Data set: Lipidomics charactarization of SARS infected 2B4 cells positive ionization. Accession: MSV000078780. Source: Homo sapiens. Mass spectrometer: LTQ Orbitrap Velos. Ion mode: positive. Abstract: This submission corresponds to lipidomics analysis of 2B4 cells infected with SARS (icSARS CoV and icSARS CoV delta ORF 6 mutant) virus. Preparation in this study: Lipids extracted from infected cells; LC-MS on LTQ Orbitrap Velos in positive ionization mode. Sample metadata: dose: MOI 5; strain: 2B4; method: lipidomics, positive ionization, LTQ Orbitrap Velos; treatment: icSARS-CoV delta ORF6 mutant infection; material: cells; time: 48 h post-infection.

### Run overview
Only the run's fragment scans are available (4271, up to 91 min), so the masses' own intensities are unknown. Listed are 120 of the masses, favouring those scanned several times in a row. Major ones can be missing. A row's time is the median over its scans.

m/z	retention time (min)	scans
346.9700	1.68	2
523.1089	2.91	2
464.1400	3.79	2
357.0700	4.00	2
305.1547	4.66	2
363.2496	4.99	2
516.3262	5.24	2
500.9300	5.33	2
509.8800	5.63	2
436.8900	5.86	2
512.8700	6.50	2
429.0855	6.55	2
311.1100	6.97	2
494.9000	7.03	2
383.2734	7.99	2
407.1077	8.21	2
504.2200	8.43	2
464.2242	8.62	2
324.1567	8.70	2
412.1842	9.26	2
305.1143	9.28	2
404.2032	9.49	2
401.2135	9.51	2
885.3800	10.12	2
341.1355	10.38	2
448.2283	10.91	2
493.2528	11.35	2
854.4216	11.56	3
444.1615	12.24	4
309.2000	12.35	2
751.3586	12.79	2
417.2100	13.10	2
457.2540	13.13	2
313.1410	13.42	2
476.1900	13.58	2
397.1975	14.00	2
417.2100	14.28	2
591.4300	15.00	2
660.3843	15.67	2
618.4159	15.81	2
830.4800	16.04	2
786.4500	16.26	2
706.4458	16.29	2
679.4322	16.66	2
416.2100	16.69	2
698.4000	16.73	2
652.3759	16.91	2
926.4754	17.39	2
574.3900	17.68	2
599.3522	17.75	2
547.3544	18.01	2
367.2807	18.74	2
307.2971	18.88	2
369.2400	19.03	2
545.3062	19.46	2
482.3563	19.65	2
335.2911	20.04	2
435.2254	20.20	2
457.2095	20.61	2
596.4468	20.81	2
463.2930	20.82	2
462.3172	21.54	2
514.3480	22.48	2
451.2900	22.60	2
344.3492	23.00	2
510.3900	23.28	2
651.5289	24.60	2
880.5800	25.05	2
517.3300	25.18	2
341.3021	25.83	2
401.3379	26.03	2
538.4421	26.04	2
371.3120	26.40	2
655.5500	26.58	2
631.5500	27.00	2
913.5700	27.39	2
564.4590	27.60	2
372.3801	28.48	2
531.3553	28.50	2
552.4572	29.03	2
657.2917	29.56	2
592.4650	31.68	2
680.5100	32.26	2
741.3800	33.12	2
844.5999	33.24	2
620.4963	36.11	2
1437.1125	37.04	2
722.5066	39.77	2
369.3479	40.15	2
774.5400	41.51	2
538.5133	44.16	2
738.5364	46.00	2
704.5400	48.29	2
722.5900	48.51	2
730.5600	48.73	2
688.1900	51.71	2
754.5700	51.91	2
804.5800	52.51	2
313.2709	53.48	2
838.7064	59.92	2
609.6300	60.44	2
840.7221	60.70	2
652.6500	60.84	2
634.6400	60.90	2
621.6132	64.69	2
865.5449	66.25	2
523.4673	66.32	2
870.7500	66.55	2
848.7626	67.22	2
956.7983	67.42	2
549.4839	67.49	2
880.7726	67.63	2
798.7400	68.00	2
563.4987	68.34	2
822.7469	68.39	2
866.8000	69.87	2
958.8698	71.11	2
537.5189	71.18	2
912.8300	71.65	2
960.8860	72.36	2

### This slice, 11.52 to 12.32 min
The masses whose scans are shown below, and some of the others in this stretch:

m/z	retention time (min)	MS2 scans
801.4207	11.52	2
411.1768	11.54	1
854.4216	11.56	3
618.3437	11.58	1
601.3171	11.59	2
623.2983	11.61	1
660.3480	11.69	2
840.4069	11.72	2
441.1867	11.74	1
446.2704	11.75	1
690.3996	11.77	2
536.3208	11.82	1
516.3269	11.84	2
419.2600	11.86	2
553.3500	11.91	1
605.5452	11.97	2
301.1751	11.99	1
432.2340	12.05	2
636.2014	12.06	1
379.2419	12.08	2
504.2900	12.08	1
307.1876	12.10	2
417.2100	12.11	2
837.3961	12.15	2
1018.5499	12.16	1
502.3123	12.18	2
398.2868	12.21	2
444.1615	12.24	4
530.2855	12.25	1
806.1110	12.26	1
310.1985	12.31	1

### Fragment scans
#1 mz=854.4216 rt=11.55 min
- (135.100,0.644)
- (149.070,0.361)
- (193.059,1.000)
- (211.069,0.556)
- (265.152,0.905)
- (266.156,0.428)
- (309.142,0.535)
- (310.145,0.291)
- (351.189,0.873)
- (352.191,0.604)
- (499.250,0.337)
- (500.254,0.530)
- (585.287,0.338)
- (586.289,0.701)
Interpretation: Fragments with one fitting formula: 135.100 C6H15O3+. No confident formula. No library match.

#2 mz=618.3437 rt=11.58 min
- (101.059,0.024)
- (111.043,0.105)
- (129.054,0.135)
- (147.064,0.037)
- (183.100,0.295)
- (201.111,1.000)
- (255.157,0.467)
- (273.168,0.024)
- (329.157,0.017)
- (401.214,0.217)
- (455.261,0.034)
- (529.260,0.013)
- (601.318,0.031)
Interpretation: (AA-BD)3 cyclic, O=C1CCCCC(=O)OCCCCOC(=O)CCCCC(=O)OCCCCOC(=O)CCCCC(=O)OCCCCO1 or a close isomer (C30H48O12, [M+NH4]+). Estimated probability 0.92. Class: Carboxylic acids and derivatives.
Chance of each structure for C30H48O12 [M+NH4]+: 41% (AA-BD)3 cyclic, O=C1CCCCC(=O)OCCCCOC(=O)CCCCC(=O)OCCCCOC(=O)CCCCC(=O)OCCCCO1; 59% something else
Annotated peaks: 401.214: C20H33O8+; 255.157: C14H23O4+; 201.111: C10H17O4+; 183.100: C10H15O3+; 129.054: C6H9O3+; 111.043: C6H7O2+

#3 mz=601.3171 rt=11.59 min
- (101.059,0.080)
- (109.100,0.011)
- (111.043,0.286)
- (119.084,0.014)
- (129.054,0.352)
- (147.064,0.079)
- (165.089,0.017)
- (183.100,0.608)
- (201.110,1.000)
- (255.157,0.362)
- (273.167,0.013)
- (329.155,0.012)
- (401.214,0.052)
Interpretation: Appears at about the same time as scan 2, and together they fit one molecule, C30H48O12, as [M+NH4]+ there and [M+H]+ here. Likely (AA-BD)3 cyclic, O=C1CCCCC(=O)OCCCCOC(=O)CCCCC(=O)OCCCCOC(=O)CCCCC(=O)OCCCCO1 or a close isomer (C30H48O12, [M+H]+). Estimated probability 0.77. Class: Carboxylic acids and derivatives.
Chance of each structure for C30H48O12 [M+H]+: 40% (AA-BD)3 cyclic, O=C1CCCCC(=O)OCCCCOC(=O)CCCCC(=O)OCCCCOC(=O)CCCCC(=O)OCCCCO1; 60% something else
Annotated peaks: 401.214: C20H33O8+; 255.157: C14H23O4+; 201.110: C10H17O4+; 183.100: C10H15O3+; 147.064: C6H11O4+; 129.054: C6H9O3+; 111.043: C6H7O2+; 101.059: C5H9O2+

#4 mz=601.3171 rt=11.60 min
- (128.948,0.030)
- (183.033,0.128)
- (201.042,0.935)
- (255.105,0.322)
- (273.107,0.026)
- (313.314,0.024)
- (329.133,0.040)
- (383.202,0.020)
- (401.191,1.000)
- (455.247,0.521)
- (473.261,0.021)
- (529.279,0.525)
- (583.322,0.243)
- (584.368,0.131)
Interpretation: Appears at about the same time as scan 2, and together they fit one molecule, C30H48O12, as [M+NH4]+ there and [M+H]+ here. That would make the ion C30H49O12+.

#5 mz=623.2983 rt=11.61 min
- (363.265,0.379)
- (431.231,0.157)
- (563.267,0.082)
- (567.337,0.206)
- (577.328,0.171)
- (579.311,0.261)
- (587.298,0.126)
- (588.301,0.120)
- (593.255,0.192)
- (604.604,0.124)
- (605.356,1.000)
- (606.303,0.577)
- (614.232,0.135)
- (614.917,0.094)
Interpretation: Appears at about the same time as scan 2, and the two masses fit one molecule, C30H48O12, as [M+NH4]+ there and [M+Na]+ here. The ion is then C30H48NaO12+.

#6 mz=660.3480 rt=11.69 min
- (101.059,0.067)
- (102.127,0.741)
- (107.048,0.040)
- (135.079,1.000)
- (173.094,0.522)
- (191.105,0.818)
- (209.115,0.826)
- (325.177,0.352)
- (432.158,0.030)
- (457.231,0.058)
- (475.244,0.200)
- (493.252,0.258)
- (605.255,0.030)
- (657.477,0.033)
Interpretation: Ion formula C39H50NO8+; adduct and structure open. Estimated probability 0.98. Class: Benzene and substituted derivatives.
Annotated peaks: 475.244: C30H35O5+; 325.177: C21H25O3+; 209.115: C12H17O3+; 191.105: C12H15O2+; 173.094: C12H13O+; 135.079: C9H11O+; 101.059: C5H9O2+

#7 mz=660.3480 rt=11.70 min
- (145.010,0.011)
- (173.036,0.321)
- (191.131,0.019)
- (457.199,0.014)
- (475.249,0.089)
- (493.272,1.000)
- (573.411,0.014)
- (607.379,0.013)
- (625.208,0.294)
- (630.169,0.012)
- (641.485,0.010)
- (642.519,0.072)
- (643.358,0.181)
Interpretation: Ion formula C39H50NO8+; adduct and structure open. Estimated probability 0.96. Class: Benzene and substituted derivatives. This scan alone may not settle the call.
Annotated peaks: 493.272: C37H35N+•

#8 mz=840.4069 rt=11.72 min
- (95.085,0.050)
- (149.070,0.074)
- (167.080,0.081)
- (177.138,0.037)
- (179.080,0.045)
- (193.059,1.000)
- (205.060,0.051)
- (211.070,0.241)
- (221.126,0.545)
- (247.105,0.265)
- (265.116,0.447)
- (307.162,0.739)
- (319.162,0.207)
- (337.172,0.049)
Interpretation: Fragments with one fitting formula: 167.080 C8H11N2O2+, 95.085 C7H11+. No confident formula. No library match.

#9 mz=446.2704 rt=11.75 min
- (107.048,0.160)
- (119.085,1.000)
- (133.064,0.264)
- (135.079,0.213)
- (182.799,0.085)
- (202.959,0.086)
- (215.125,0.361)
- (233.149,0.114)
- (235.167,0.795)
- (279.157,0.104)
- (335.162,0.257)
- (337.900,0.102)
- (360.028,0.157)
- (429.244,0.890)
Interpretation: Ion formula probably C22H40NO8+. Estimated probability 0.55.
Chance of each structure for C22H36O8 [M+NH4]+: 15% CC1(C)COC(=O)CCCCC(=O)OCC(C)(C)COC(=O)CCCCC(=O)OC1; 5% 1,4,14,17-tetraoxacyclohexacosane-5,13,18,26-tetrone, O=C1CCCCCCCC(=O)OCCOC(=O)CCCCCCCC(=O)OCCO1; 80% something else
Annotated peaks: 429.244: C22H37O8+ (loss of NH3); 235.167: C15H23O2+; 215.125: C11H19O4+; 135.079: C9H11O+; 133.064: C9H9O+; 119.085: C9H11+; 107.048: C7H7O+

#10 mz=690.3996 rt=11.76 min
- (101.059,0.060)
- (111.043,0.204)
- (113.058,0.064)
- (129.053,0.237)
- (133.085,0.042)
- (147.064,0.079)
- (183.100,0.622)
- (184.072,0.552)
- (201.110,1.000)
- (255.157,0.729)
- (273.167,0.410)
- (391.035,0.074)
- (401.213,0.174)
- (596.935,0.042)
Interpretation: Candidate ion formulas, none certain: C34H60NO13+ 0.64. The first would be C34H56O13 as [M+NH4]+. If C34H60NO13+: peaks explained: 401.213 C20H33O8+, 273.167 C14H25O5+, 255.157 C14H23O4+, 201.110 C10H17O4+, 183.100 C10H15O3+, 147.064 C6H11O4+, 133.085 C6H13O3+, 129.053 C6H9O3+, 113.058 C6H9O2+, 111.043 C6H7O2+, 101.059 C5H9O2+. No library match.

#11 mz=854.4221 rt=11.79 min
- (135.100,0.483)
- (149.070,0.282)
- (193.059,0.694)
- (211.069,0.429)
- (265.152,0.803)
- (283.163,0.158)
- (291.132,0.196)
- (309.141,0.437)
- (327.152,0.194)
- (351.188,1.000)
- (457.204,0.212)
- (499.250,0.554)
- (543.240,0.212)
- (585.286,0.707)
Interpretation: Fragments with one fitting formula: 135.100 C6H15O3+. No confident formula. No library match.

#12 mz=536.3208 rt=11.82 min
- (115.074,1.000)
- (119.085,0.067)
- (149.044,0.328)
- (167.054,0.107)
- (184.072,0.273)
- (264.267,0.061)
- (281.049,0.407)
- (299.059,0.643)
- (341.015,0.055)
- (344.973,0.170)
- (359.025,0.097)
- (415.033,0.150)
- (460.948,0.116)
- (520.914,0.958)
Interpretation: Fragments with one fitting formula: 149.044 C5H9O5+, 119.085 C9H11+, 115.074 C6H11O2+. No confident formula. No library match.

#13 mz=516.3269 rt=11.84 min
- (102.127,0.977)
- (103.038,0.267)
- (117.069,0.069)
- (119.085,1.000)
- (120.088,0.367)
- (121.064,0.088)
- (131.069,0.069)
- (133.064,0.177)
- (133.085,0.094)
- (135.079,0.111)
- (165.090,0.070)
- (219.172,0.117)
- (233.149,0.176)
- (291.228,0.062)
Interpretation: Fragments with one fitting formula: 165.090 C10H13O2+, 135.079 C9H11O+, 133.085 C6H13O3+, 131.069 C6H11O3+, 121.064 C8H9O+, 119.085 C9H11+, 117.069 C9H9+, 103.038 C4H7O3+, 102.127 C6H16N+. No confident formula. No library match.

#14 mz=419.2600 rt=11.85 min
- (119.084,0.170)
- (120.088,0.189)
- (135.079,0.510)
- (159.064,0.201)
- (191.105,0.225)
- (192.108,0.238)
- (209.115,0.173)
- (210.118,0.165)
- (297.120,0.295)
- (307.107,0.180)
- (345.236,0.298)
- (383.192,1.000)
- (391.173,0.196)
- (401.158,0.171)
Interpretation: Fragments with one fitting formula: 159.064 C7H11O4+, 135.079 C9H11O+, 119.084 C9H11+. No confident formula. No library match.

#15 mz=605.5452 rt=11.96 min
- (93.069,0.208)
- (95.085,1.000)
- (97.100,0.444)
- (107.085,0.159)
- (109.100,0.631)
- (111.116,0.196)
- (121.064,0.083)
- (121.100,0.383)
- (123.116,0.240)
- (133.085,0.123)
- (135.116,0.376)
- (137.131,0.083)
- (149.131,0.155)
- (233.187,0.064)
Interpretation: Ion formula C39H73O4+; adduct and structure open. Estimated probability 0.96. Class: Glycerolipids.
Annotated peaks: 233.187: C16H25O+; 149.131: C11H17+; 137.131: C10H17+; 135.116: C10H15+; 123.116: C9H15+; 121.100: C9H13+; 121.064: C8H9O+; 111.116: C8H15+; 109.100: C8H13+; 107.085: C8H11+; 97.100: C7H13+; 95.085: C7H11+; 93.069: C7H9+

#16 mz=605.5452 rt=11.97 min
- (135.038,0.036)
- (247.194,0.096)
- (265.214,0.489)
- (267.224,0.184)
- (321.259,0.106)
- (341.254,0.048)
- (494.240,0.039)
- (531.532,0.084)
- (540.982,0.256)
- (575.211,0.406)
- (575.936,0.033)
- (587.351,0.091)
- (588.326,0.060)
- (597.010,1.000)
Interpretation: Ion formula C39H73O4+; adduct and structure open. This scan alone may not settle the call.

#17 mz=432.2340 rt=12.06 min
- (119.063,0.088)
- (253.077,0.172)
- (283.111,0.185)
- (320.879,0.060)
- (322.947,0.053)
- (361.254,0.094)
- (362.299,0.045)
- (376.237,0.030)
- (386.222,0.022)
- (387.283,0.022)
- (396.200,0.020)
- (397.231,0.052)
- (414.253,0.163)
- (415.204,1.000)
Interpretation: Ion formula probably C24H34NO6+. This scan alone may not settle the call.

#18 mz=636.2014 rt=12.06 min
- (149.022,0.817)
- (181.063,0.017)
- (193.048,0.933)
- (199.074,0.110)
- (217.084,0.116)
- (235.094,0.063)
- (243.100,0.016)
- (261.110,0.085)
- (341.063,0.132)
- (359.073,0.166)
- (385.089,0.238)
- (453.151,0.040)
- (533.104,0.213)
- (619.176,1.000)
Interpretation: Likely formula C33H30O12 ([M+NH4]+, ion C33H34NO12+). Estimated probability 0.87.
Annotated peaks: 619.176: C33H31O12+ (loss of NH3); 533.104: C28H21O11+; 385.089: C20H17O8+; 359.073: C18H15O8+; 341.063: C18H13O7+; 261.110: C15H17O4+; 235.094: C13H15O4+; 217.084: C13H13O3+; 199.074: C13H11O2+; 193.048: C10H9O4+; 149.022: C8H5O3+

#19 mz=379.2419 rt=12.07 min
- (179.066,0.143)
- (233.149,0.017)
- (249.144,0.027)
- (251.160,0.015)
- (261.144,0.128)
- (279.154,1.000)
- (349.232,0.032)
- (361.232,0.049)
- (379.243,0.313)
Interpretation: Ion formula probably C20H36NaO5+. Estimated probability 0.60.
Annotated peaks: 379.243: C20H36NaO5+ precursor; 361.232: C20H34NaO4+ (loss of H2O); 279.154: C14H24NaO4+; 261.144: C14H22NaO3+; 179.066: C8H12NaO3+

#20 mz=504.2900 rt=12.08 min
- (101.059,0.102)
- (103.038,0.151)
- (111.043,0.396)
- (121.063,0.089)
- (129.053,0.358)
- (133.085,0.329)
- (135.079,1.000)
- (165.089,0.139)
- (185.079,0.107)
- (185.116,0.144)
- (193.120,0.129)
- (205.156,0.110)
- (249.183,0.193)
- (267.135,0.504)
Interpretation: Fragments with one fitting formula: 135.079 C9H11O+, 133.085 C6H13O3+, 129.053 C6H9O3+, 121.063 C8H9O+, 111.043 C6H7O2+, 103.038 C4H7O3+, 101.059 C5H9O2+. Commonly read as 133.085 (polyethylene glycol unit), though other structures fit. No confident formula. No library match.

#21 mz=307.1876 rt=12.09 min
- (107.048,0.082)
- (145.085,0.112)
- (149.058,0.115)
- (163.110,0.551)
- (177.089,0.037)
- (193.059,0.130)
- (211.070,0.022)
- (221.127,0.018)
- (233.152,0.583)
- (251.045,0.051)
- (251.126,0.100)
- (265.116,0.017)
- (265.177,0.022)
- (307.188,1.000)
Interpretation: Ion formula C18H27O4+; adduct and structure open. Estimated probability 0.94.
Annotated peaks: 307.188: C18H27O4+ precursor; 251.126: C14H19O4+ (loss of C4H8); 233.152: C15H21O2+ (loss of C3H6O2); 177.089: C11H13O2+; 163.110: C11H15O+; 149.058: C9H9O2+; 145.085: C7H13O3+; 107.048: C7H7O+

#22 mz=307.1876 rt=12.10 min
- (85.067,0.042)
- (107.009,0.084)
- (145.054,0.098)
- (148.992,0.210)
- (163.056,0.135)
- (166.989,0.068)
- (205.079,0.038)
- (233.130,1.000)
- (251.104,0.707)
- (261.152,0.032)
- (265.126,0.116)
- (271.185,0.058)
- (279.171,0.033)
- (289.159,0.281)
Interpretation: Ion formula C18H27O4+; adduct and structure open. This scan alone may not settle the call. Some main peaks are unassigned, so the spectrum may be mixed.

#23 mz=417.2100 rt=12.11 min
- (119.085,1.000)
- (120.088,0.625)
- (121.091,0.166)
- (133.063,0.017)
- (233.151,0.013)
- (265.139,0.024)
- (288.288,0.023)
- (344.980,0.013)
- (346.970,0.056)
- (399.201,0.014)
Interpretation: Fragments with one fitting formula: 119.085 C9H11+. Candidate ion formulas, none certain: C21H29N4O5+ 0.46; C19H34N2O6P+ 0.12. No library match.

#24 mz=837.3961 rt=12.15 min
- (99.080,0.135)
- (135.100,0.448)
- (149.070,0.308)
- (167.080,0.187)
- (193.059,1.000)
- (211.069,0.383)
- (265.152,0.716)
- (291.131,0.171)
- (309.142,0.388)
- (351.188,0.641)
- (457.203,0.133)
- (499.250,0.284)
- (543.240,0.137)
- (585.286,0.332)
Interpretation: Fragments with one fitting formula: 167.080 C8H11N2O2+, 135.100 C6H15O3+, 99.080 C6H11O+. No confident formula. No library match.

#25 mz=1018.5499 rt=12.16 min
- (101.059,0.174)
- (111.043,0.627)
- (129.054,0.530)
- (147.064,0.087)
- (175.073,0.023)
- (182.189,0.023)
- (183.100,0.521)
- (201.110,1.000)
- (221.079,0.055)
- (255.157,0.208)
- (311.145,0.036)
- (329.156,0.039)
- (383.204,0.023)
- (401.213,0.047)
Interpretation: Likely formula C50H80O20 ([M+NH4]+, ion C50H84NO20+). Estimated probability 0.86.
Chance of each structure for C50H80O20 [M+NH4]+: 13% O=C1CCCCC(=O)OCCCCOC(=O)CCCCC(=O)OCCCCOC(=O)CCCCC(=O)OCCCCOC(=O)CCCCC(=O)OCCCCOC(=O)CCCCC(=O)OCCCCO1; 87% something else
Annotated peaks: 401.213: C20H33O8+; 255.157: C14H23O4+; 221.079: C12H13O4+; 201.110: C10H17O4+; 183.100: C10H15O3+; 147.064: C6H11O4+; 129.054: C6H9O3+; 111.043: C6H7O2+; 101.059: C5H9O2+

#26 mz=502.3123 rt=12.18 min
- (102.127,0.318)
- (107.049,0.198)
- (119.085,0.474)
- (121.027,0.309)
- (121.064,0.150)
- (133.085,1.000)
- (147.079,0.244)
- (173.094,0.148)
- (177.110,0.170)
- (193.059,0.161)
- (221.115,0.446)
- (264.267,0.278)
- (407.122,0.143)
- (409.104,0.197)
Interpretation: Ion formula probably C29H44NO6+. Estimated probability 0.51.
Annotated peaks: 264.267: C18H34N+; 221.115: C13H17O3+; 173.094: C12H13O+; 147.079: C10H11O+; 121.064: C8H9O+; 121.027: C7H5O2+; 119.085: C9H11+; 107.049: C7H7O+; 102.127: C6H16N+

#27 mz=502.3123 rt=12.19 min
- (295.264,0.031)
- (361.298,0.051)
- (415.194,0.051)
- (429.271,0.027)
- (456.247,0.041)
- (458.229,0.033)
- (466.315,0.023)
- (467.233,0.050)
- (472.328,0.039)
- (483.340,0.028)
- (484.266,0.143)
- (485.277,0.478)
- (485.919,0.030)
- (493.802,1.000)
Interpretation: Ion formula probably C29H44NO6+. This scan alone may not settle the call. Some main peaks are unassigned, so the spectrum may be mixed.

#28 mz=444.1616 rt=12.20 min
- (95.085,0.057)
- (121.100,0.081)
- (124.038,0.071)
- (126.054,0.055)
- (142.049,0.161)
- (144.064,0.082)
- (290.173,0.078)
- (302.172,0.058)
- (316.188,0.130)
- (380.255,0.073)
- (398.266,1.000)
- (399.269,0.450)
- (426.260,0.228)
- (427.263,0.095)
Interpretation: Ion formula C23H26NO8+; adduct and structure open. This scan alone may not settle the call. Some main peaks are unassigned, so the spectrum may be mixed.

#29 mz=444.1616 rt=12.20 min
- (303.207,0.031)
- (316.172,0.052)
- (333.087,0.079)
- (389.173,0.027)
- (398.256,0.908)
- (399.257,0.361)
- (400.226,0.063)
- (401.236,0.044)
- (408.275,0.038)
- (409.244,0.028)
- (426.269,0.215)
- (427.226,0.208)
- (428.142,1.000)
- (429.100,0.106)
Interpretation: Ion formula C23H26NO8+; adduct and structure open. This scan alone may not settle the call. Some main peaks are unassigned, so the spectrum may be mixed.

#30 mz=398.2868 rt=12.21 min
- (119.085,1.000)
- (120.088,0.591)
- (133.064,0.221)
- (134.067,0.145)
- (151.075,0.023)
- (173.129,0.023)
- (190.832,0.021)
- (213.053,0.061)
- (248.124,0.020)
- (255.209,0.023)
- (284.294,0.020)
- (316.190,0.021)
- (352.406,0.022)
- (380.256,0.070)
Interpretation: Ion formula probably C22H40NO5+. This scan alone may not settle the call. Estimated probability 0.74.
Annotated peaks: 133.064: C9H9O+; 119.085: C9H11+

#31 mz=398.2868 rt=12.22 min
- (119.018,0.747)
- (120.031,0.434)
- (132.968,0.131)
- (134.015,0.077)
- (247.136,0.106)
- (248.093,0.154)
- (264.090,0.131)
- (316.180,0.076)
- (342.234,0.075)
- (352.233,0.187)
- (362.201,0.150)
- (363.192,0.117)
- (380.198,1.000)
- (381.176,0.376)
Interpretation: Ion formula probably C22H40NO5+. This scan alone may not settle the call. Some main peaks are unassigned, so the spectrum may be mixed.

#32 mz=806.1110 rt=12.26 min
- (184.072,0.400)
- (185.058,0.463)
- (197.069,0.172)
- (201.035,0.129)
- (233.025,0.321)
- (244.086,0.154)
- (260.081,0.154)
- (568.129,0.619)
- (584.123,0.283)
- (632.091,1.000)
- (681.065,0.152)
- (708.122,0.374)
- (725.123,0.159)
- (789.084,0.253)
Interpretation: Losses from the precursor: NH3 to 789.084. No confident formula. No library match.

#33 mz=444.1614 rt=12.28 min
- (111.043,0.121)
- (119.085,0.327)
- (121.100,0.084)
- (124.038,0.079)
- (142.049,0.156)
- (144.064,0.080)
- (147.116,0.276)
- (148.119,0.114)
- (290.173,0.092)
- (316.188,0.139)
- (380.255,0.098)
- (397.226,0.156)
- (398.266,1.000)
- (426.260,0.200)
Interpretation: Ion formula C23H26NO8+; adduct and structure open. This scan alone may not settle the call.

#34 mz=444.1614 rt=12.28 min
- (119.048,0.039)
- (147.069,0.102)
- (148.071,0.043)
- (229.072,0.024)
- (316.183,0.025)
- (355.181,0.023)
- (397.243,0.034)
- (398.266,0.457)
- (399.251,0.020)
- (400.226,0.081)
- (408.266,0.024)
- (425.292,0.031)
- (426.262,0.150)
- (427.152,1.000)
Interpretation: Ion formula C23H26NO8+; adduct and structure open. This scan alone may not settle the call. Some main peaks are unassigned, so the spectrum may be mixed.

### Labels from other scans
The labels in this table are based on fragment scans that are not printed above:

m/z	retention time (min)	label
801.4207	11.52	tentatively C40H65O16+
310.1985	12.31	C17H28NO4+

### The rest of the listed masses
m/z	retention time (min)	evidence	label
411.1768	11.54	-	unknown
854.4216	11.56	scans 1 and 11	unknown
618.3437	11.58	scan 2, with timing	probably [M+NH4]+ of the molecule that gives 601.3171 (likely (AA-BD)3 cyclic or an isomer), usually a lab contaminant
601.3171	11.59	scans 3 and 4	likely (AA-BD)3 cyclic or an isomer, C30H48O12 [M+H]+, usually a lab contaminant
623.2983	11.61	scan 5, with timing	probably [M+Na]+ of the molecule that gives 601.3171 (likely (AA-BD)3 cyclic or an isomer), usually a lab contaminant
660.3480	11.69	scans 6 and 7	C39H50NO8+
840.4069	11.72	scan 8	unknown
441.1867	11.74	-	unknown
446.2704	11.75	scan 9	tentatively C22H40NO8+
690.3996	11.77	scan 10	unknown
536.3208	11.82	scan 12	unknown
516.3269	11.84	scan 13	unknown
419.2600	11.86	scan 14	unknown
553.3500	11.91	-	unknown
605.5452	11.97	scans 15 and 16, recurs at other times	C39H73O4+ (perhaps background, or a peak's tail)
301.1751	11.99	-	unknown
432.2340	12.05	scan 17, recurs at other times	tentatively C24H34NO6+ (perhaps background, or a peak's tail)
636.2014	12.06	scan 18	probably C33H30O12 [M+NH4]+
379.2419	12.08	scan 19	tentatively C20H36NaO5+
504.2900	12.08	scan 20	unknown
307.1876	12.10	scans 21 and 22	C18H27O4+
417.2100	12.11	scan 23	unknown
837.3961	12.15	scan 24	unknown
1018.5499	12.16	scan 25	probably C50H80O20 [M+NH4]+
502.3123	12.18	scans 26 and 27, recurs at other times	tentatively C29H44NO6+ (perhaps background, or a peak's tail)
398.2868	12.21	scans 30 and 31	tentatively C22H40NO5+
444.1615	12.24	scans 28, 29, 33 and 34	probably C23H26NO8+ (the spectrum may be mixed)
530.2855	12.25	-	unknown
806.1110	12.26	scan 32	unknown

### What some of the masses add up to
- At 11.59 min, 3 masses probably come from one molecule, likely (AA-BD)3 cyclic or an isomer (C30H48O12), usually a lab contaminant: 601.3171 [M+H]+, 623.2983 [M+Na]+ and 618.3437 [M+NH4]+.